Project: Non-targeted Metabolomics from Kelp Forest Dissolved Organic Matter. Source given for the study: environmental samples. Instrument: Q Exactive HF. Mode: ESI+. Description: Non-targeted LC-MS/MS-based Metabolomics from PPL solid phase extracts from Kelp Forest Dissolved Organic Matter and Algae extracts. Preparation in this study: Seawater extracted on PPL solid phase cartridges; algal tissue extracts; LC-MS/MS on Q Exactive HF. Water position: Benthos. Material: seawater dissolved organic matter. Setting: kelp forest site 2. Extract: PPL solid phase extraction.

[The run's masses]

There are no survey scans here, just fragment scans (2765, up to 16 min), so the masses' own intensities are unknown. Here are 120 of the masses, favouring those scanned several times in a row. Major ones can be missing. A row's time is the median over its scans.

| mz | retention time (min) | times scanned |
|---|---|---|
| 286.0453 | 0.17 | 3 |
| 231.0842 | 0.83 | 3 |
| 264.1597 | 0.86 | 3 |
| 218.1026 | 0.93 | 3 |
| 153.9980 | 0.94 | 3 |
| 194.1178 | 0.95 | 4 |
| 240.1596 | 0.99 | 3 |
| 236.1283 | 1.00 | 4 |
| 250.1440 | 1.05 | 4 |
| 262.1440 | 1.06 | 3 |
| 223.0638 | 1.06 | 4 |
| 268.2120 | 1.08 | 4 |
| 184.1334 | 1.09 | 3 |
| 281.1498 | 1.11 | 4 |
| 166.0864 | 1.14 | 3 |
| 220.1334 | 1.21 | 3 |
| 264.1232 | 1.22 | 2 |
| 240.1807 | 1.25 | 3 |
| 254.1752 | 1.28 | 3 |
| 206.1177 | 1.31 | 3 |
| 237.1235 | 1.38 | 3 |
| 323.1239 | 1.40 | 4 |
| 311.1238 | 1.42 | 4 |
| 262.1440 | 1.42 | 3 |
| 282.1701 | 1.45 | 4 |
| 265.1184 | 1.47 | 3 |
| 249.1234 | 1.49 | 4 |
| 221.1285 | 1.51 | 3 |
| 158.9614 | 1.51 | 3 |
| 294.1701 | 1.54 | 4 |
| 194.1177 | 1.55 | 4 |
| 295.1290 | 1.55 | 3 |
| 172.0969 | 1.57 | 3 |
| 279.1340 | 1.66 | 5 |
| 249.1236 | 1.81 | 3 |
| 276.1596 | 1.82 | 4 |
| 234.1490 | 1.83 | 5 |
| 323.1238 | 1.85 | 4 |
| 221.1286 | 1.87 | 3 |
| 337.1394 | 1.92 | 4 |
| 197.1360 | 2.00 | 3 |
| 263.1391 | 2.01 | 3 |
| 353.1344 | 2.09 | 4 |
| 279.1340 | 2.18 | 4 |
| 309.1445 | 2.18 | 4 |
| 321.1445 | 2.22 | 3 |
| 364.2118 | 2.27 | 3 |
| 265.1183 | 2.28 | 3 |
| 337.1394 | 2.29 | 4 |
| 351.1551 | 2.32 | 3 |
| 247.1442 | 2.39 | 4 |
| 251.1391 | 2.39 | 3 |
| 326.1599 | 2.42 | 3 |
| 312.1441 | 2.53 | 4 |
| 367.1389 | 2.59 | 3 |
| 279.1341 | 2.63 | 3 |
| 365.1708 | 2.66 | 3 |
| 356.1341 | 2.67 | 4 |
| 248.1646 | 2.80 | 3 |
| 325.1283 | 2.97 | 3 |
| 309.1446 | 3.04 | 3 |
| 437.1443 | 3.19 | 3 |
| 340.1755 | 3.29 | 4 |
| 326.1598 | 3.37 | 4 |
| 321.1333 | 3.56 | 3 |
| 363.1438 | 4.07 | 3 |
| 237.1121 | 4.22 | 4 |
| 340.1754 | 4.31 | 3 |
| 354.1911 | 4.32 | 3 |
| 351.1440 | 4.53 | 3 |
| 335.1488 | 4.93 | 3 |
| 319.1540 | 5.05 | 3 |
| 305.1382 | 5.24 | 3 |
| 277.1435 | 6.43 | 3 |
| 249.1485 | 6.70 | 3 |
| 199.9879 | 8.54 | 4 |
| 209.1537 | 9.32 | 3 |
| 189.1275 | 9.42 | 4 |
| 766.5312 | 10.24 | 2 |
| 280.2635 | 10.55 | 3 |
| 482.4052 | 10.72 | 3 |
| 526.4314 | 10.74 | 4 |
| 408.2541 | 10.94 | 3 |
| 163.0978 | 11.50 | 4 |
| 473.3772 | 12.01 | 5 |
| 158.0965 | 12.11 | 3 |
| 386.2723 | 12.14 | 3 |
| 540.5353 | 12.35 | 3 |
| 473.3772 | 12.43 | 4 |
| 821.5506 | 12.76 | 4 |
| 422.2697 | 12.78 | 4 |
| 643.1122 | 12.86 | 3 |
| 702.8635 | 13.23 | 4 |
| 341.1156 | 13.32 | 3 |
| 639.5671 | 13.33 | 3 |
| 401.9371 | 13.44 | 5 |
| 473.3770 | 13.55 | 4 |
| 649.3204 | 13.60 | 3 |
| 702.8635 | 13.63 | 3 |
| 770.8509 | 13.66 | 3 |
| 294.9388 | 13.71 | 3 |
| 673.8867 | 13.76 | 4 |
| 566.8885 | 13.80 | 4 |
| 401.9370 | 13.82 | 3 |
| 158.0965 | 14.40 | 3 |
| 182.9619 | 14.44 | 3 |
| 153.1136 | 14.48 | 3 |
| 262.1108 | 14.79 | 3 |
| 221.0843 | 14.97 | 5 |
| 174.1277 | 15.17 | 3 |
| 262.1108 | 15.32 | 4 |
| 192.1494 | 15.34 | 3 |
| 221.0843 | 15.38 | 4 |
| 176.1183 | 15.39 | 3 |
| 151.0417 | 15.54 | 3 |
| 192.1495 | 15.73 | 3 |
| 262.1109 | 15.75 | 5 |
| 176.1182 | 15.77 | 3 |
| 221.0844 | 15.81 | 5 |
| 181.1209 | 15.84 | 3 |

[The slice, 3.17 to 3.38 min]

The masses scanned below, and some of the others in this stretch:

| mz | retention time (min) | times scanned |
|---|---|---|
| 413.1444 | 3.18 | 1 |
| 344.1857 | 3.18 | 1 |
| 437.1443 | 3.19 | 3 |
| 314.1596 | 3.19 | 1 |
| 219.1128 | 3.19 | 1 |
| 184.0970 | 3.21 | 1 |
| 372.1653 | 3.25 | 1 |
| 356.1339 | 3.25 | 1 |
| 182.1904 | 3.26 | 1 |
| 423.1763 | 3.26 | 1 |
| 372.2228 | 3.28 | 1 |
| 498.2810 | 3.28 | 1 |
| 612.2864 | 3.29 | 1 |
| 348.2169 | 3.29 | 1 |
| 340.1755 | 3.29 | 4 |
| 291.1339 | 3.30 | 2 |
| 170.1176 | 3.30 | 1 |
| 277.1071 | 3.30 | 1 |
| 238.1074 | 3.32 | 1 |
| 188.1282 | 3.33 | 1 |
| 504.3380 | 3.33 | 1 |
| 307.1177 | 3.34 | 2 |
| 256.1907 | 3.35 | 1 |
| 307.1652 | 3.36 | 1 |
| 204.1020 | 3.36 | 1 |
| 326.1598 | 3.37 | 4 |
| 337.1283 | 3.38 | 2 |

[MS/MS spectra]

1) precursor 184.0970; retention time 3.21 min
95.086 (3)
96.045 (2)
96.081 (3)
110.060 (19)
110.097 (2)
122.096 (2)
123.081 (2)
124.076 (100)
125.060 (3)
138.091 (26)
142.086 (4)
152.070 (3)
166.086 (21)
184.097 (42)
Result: Ion formula C9H14NO3+; adduct and structure open.
Fragment ions:
- 184.097 precursor
- 166.086 C9H12NO2+ loss of H2O
- 138.091 C8H12NO+ loss of CH2O2
- 124.076 C7H10NO+ loss of C2H4O2
- 110.060 C6H8NO+ loss of C3H6O2

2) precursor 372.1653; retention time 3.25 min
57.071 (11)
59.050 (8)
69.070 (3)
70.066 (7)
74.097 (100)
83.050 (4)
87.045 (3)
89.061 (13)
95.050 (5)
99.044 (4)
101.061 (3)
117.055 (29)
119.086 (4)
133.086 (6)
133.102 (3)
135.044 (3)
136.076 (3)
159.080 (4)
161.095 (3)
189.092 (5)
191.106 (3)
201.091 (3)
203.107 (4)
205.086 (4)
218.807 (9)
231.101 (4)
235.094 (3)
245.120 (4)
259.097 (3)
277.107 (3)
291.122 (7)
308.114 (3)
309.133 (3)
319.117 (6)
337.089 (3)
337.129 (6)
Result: Ion formula probably C17H26NO8+.
Fragment ions:
- 337.129 C17H21O7+ loss of H2O + NH3
- 319.117 C17H19O6+ loss of 2 H2O + NH3
- 189.092 C12H13O2+
- 159.080 C11H11O+
- 133.086 C6H13O3+
- 117.055 C5H9O3+
- 99.044 C5H7O2+
- 95.050 C6H7O+
- 89.061 C4H9O2+
- 74.097 C4H12N+
- 70.066 C4H8N+
- 59.050 C3H7O+
- 57.071 C4H9+

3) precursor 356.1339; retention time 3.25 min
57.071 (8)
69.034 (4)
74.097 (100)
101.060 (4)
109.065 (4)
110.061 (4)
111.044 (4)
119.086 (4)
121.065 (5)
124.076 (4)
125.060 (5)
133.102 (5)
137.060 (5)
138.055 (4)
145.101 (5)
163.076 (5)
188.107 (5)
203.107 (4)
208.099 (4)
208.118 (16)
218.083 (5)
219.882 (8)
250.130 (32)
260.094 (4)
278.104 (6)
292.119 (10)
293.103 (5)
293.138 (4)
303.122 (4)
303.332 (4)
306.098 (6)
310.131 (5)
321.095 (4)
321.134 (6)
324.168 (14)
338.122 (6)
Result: Ion formula probably C16H22NO8+.
Fragment ions:
- 306.098 C15H16NO6+
- 293.103 C15H17O6+ loss of CH5NO2
- 292.119 C15H18NO5+ loss of CH2O2 + H2O
- 218.083 C12H12NO3+
- 208.118 C8H18NO5+
- 203.107 C13H15O2+
- 188.107 C12H14NO+
- 163.076 C10H11O2+
- 145.101 C11H13+
- 138.055 C7H8NO2+
- 137.060 C8H9O2+
- 133.102 C10H13+
- 125.060 C7H9O2+
- 124.076 C7H10NO+
- 121.065 C8H9O+
- 119.086 C9H11+
- 111.044 C6H7O2+
- 110.061 C6H8NO+
- 109.065 C7H9O+
- 101.060 C5H9O2+
- 74.097 C4H12N+
- 69.034 C4H5O+
- 57.071 C4H9+

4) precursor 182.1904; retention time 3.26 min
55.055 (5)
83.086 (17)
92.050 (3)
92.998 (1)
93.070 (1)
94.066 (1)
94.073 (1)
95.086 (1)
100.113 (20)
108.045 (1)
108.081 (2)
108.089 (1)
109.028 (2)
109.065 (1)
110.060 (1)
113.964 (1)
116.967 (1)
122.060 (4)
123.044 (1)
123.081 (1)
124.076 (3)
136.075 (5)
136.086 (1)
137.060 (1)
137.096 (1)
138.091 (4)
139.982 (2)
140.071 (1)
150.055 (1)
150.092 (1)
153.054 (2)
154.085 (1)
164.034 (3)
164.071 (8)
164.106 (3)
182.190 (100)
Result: Ion formula C12H24N+; adduct and structure open.
Fragment ions:
- 182.190 precursor
- 100.113 C6H14N+ loss of C6H10
- 95.086 C7H11+ loss of C5H13N
- 93.070 C7H9+
- 83.086 C6H11+ loss of C6H13N
- 55.055 C4H7+

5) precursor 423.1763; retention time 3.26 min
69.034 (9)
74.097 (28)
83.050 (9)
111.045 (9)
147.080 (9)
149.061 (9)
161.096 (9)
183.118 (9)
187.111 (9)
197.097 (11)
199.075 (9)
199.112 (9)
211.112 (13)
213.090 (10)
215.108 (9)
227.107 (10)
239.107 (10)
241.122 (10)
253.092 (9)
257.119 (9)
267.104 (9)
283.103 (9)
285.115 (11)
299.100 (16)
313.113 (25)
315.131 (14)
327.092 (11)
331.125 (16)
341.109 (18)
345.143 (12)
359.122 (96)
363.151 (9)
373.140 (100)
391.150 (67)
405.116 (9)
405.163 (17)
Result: Losses from the precursor: CH4O to 391.150. By mass alone: 111.045 C6H7O2+, 74.097 C4H12N+.

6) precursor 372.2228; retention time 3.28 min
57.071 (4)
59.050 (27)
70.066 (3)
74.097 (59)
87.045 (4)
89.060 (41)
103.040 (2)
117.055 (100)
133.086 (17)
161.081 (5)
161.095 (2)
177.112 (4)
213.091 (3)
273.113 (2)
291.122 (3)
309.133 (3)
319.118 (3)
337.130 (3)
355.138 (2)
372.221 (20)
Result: Ion formula C15H34NO9+; adduct and structure open. Likely class: Carboxylic acids and derivatives.
Fragment ions:
- 372.221 precursor
- 161.081 C7H13O4+
- 133.086 C6H13O3+
- 117.055 C5H9O3+
- 89.060 C4H9O2+
- 87.045 C4H7O2+
- 59.050 C3H7O+

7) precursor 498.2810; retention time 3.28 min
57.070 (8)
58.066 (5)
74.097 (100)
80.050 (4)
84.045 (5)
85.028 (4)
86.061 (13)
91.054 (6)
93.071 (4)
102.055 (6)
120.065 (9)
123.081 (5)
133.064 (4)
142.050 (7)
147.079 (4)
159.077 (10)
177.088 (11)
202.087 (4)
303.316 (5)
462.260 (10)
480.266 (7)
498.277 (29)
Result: Ion formula C24H40N3O8+; adduct and structure open.
Fragment ions:
- 498.277 precursor
- 177.088 C6H13N2O4+
- 159.077 C6H11N2O3+
- 142.050 C6H8NO3+
- 123.081 C8H11O+
- 120.065 C4H10NO3+
- 102.055 C4H8NO2+
- 93.071 C7H9+
- 91.054 C7H7+
- 86.061 C4H8NO+
- 84.045 C4H6NO+
- 80.050 C5H6N+
- 74.097 C4H12N+
- 58.066 C3H8N+
- 57.070 C4H9+

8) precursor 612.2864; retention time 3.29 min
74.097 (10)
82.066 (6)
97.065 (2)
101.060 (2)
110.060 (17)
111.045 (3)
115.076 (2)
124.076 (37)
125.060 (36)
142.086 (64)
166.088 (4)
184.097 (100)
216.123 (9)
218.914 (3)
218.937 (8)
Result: Ion formula probably C26H46NO15+. This scan alone may not settle the call.
Fragment ions:
- 216.123 C10H18NO4+
- 184.097 C9H14NO3+
- 142.086 C7H12NO2+
- 125.060 C7H9O2+
- 124.076 C7H10NO+
- 110.060 C6H8NO+
- 82.066 C5H8N+
- 74.097 C4H12N+

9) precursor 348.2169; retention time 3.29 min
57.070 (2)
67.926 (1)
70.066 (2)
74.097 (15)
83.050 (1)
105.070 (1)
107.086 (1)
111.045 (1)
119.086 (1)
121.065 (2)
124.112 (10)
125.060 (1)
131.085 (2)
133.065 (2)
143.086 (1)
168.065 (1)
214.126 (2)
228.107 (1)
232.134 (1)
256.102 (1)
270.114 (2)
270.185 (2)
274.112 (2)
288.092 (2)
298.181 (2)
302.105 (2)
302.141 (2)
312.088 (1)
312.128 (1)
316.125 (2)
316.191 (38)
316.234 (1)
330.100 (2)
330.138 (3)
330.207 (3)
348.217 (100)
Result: Ion C20H30NO4+, likely [M+H]+ of C20H29NO4; structure open.
Fragment ions:
- 348.217 precursor
- 330.207 C20H28NO3+ loss of H2O
- 316.191 C19H26NO3+ loss of CH4O
- 298.181 C19H24NO2+
- 270.185 C18H24NO+ loss of C2H6O3
- 133.065 C9H9O+
- 131.085 C10H11+
- 124.112 C8H14N+
- 121.065 C8H9O+
- 74.097 C4H12N+
- 70.066 C4H8N+
- 57.070 C4H9+

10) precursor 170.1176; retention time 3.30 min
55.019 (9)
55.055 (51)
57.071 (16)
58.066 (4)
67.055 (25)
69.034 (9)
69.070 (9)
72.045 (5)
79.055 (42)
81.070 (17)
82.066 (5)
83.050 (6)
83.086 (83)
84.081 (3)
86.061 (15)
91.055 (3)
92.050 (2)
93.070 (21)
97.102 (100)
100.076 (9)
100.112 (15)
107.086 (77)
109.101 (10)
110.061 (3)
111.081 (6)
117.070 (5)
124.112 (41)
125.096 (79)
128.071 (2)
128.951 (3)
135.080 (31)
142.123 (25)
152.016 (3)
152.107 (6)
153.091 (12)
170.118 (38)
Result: Level 3: related to the [M+H-H2O]+ ion of Azelaic acid, O=C(O)CCCCCCCC(=O)O, with +HN -O (-0.9840 Da). That gives C9H16NO2+. Treat the relationship as a lead only.
Fragment ions:
- 170.118 precursor
- 135.080 C9H11O+ loss of H2O + NH3
- 125.096 C8H13O+ loss of CH3NO
- 124.112 C8H14N+ loss of CH2O2
- 111.081 C7H11O+ loss of C2H5NO
- 107.086 C8H11+ loss of CH5NO2
- 100.112 C6H14N+ loss of C3H2O2
- 97.102 C7H13+ loss of C2H3NO2
- 93.070 C7H9+ loss of C2H7NO2
- 91.055 C7H7+
- 86.061 C4H8NO+ loss of C5H8O
- 83.086 C6H11+ loss of C3H5NO2
- 83.050 C5H7O+ loss of C4H9NO
- 82.066 C5H8N+ loss of C4H8O2
- 81.070 C6H9+ loss of C3H7NO2
- 79.055 C6H7+ loss of C3H9NO2
- 72.045 C3H6NO+ loss of C6H10O
- 69.070 C5H9+
- 69.034 C4H5O+
- 67.055 C5H7+
- 58.066 C3H8N+
- 55.055 C4H7+
- 55.019 C3H3O+

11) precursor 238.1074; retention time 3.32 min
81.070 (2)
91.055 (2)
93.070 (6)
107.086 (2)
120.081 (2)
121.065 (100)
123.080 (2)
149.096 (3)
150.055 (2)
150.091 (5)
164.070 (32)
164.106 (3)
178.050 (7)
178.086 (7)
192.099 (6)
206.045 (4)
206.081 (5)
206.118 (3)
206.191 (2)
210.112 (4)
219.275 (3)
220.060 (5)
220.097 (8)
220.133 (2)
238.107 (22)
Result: Ion C12H16NO4+, likely [M+H]+ of C12H15NO4; structure open.
Structure candidates for C12H15NO4 [M+H]+, most likely first:
- CC(C(=O)O)C(=O)NCCc1ccc(O)cc1: 0.13
- 4-[2-(4-hydroxyphenyl)ethylamino]-4-oxobutanoic acid, O=C(O)CCC(=O)NCCc1ccc(O)cc1: 0.03
- not listed: 0.84
Fragment ions:
- 238.107 precursor
- 220.097 C12H14NO3+ loss of H2O
- 206.081 C11H12NO3+ loss of CH4O
- 178.050 C9H8NO3+ loss of C3H8O
- 164.070 C9H10NO2+ loss of C3H6O2
- 150.091 C9H12NO+ loss of C3H4O3
- 121.065 C8H9O+
- 93.070 C7H9+

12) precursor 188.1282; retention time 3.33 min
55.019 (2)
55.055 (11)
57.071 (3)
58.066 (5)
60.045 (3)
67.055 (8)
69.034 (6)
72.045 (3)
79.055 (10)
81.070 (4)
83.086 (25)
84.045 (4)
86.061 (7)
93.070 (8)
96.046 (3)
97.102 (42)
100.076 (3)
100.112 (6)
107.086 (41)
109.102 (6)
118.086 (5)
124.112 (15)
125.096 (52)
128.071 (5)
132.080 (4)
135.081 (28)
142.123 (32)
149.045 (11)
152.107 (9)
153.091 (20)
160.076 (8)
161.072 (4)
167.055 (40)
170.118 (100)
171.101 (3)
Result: [M+H]+ of C9H17NO3; best candidate, uncertain: 9-amino-9-oxononanoic acid, NC(=O)CCCCCCCC(=O)O. Likely class: Fatty Acyls.
Structure candidates for C9H17NO3 [M+H]+, most likely first:
- 9-amino-9-oxononanoic acid, NC(=O)CCCCCCCC(=O)O: 0.51
- 8-amino-7-oxononanoic acid, CC(N)C(=O)CCCCCC(=O)O: 0.07
- 8-amino-2-methyl-8-oxooctanoic acid, CC(CCCCCC(N)=O)C(=O)O: 0.05
- not listed: 0.37
Fragment ions:
- 170.118 C9H16NO2+ loss of H2O
- 153.091 C9H13O2+ loss of H2O + NH3
- 152.107 C9H14NO+ loss of 2 H2O
- 142.123 C8H16NO+ loss of CH2O2
- 135.081 C9H11O+ loss of 2 H2O + NH3
- 128.071 C6H10NO2+ loss of C3H8O
- 125.096 C8H13O+ loss of CH5NO2
- 124.112 C8H14N+ loss of CH2O2 + H2O
- 118.086 C5H12NO2+ loss of C4H6O
- 109.102 C8H13+ loss of CH5NO3
- 107.086 C8H11+
- 100.112 C6H14N+ loss of C3H4O3
- 97.102 C7H13+ loss of C2H5NO3
- 93.070 C7H9+
- 86.061 C4H8NO+
- 84.045 C4H6NO+
- 83.086 C6H11+
- 79.055 C6H7+
- 69.034 C4H5O+
- 67.055 C5H7+
- 58.066 C3H8N+
- 55.055 C4H7+

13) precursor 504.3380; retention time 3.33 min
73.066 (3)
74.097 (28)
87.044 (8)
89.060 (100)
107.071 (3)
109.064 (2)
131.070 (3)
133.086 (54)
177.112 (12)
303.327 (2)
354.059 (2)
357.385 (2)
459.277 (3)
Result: Ion formula C22H50NO11+; adduct and structure open. Likely class: Organooxygen compounds.
Fragment ions:
- 177.112 C8H17O4+
- 133.086 C6H13O3+
- 89.060 C4H9O2+
- 87.044 C4H7O2+

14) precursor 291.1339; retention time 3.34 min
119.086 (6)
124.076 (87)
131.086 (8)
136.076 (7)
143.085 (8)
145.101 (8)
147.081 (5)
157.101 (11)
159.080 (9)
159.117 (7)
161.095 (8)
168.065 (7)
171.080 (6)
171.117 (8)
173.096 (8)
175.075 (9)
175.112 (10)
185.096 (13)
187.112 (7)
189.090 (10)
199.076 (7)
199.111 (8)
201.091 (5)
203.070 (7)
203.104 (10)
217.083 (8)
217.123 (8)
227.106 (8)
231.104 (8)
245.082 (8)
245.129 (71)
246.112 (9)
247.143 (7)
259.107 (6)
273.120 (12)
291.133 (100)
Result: Losses from the precursor: CH3NO to 246.112, CH2O2 to 245.129. Ranked ion formulas (unconfirmed): C15H19N2O4+ 0.85. Top candidate: [M+H]+ of C15H18N2O4. Assuming C15H19N2O4+: assigned ions: 246.112 C14H16NO3+, 245.129 C14H17N2O2+, 245.082 C14H13O4+, 217.123 C14H17O2+, 203.070 C12H11O3+, 201.091 C13H13O2+, 199.111 C14H15O+, 199.076 C13H11O2+, 187.112 C13H15O+, 185.096 C13H13O+, 175.112 C12H15O+, 175.075 C11H11O2+, 173.096 C12H13O+, 171.117 C13H15+, 171.080 C12H11O+, 168.065 C8H10NO3+, 159.117 C12H15+, 157.101 C12H13+, 147.081 C10H11O+, 145.101 C11H13+, 143.085 C11H11+, 136.076 C8H10NO+, 131.086 C10H11+, 124.076 C7H10NO+, 119.086 C9H11+.

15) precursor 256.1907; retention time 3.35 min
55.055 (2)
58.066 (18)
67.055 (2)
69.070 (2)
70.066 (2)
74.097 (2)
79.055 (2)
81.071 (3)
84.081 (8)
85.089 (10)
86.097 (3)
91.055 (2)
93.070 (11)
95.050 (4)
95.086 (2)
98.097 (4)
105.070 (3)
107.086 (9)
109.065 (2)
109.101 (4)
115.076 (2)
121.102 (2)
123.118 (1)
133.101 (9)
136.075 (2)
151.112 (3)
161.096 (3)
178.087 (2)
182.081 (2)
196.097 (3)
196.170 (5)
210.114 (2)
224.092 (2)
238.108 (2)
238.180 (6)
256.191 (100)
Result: Ion formula C14H26NO3+; adduct and structure open.
Fragment ions:
- 256.191 precursor
- 238.180 C14H24NO2+ loss of H2O
- 196.170 C12H22NO+ loss of C2H4O2
- 161.096 C11H13O+
- 151.112 C10H15O+
- 136.075 C8H10NO+
- 133.101 C10H13+
- 123.118 C9H15+
- 121.102 C9H13+
- 115.076 C6H11O2+
- 109.101 C8H13+
- 109.065 C7H9O+
- 107.086 C8H11+
- 105.070 C8H9+
- 98.097 C6H12N+
- 95.086 C7H11+
- 95.050 C6H7O+
- 93.070 C7H9+
- 91.055 C7H7+
- 86.097 C5H12N+
- 84.081 C5H10N+
- 81.071 C6H9+
- 79.055 C6H7+
- 74.097 C4H12N+
- 70.066 C4H8N+
- 69.070 C5H9+
- 67.055 C5H7+
- 58.066 C3H8N+
- 55.055 C4H7+

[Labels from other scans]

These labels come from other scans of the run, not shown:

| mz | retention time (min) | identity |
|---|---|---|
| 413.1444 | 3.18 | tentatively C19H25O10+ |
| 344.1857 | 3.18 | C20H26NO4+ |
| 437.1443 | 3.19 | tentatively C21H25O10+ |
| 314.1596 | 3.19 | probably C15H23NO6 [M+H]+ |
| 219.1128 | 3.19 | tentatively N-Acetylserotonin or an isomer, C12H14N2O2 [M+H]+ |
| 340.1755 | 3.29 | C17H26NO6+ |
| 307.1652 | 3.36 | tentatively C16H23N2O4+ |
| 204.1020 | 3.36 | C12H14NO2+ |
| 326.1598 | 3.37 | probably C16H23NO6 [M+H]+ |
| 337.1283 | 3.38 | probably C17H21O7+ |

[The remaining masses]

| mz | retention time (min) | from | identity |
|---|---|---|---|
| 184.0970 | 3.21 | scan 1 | C9H14NO3+ |
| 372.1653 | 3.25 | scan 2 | tentatively C17H26NO8+ |
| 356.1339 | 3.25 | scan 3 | tentatively C16H22NO8+ |
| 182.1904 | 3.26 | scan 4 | C12H24N+ |
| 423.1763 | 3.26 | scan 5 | unknown |
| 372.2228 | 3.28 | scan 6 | C15H34NO9+, in a PEG-type series, so probably a contaminant |
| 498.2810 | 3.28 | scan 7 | C24H40N3O8+ |
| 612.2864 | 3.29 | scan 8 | tentatively C26H46NO15+ |
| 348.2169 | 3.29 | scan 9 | probably C20H29NO4 [M+H]+ |
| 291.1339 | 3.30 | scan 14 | unknown |
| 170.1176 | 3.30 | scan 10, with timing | probably [M+H-H2O]+ of the molecule that gives 188.1282 (tentatively 9-amino-9-oxononanoic acid) |
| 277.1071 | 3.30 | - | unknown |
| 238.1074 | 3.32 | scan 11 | probably C12H15NO4 [M+H]+ |
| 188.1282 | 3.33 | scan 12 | tentatively 9-amino-9-oxononanoic acid, C9H17NO3 [M+H]+ |
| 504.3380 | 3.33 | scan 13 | C22H50NO11+, in a PEG-type series, so probably a contaminant |
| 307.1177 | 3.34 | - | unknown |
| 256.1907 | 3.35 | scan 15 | C14H26NO3+ |

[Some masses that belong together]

- At 3.33 min, 2 masses probably come from one molecule, tentatively 9-amino-9-oxononanoic acid (C9H17NO3): 188.1282 [M+H]+ and 170.1176 [M+H-H2O]+.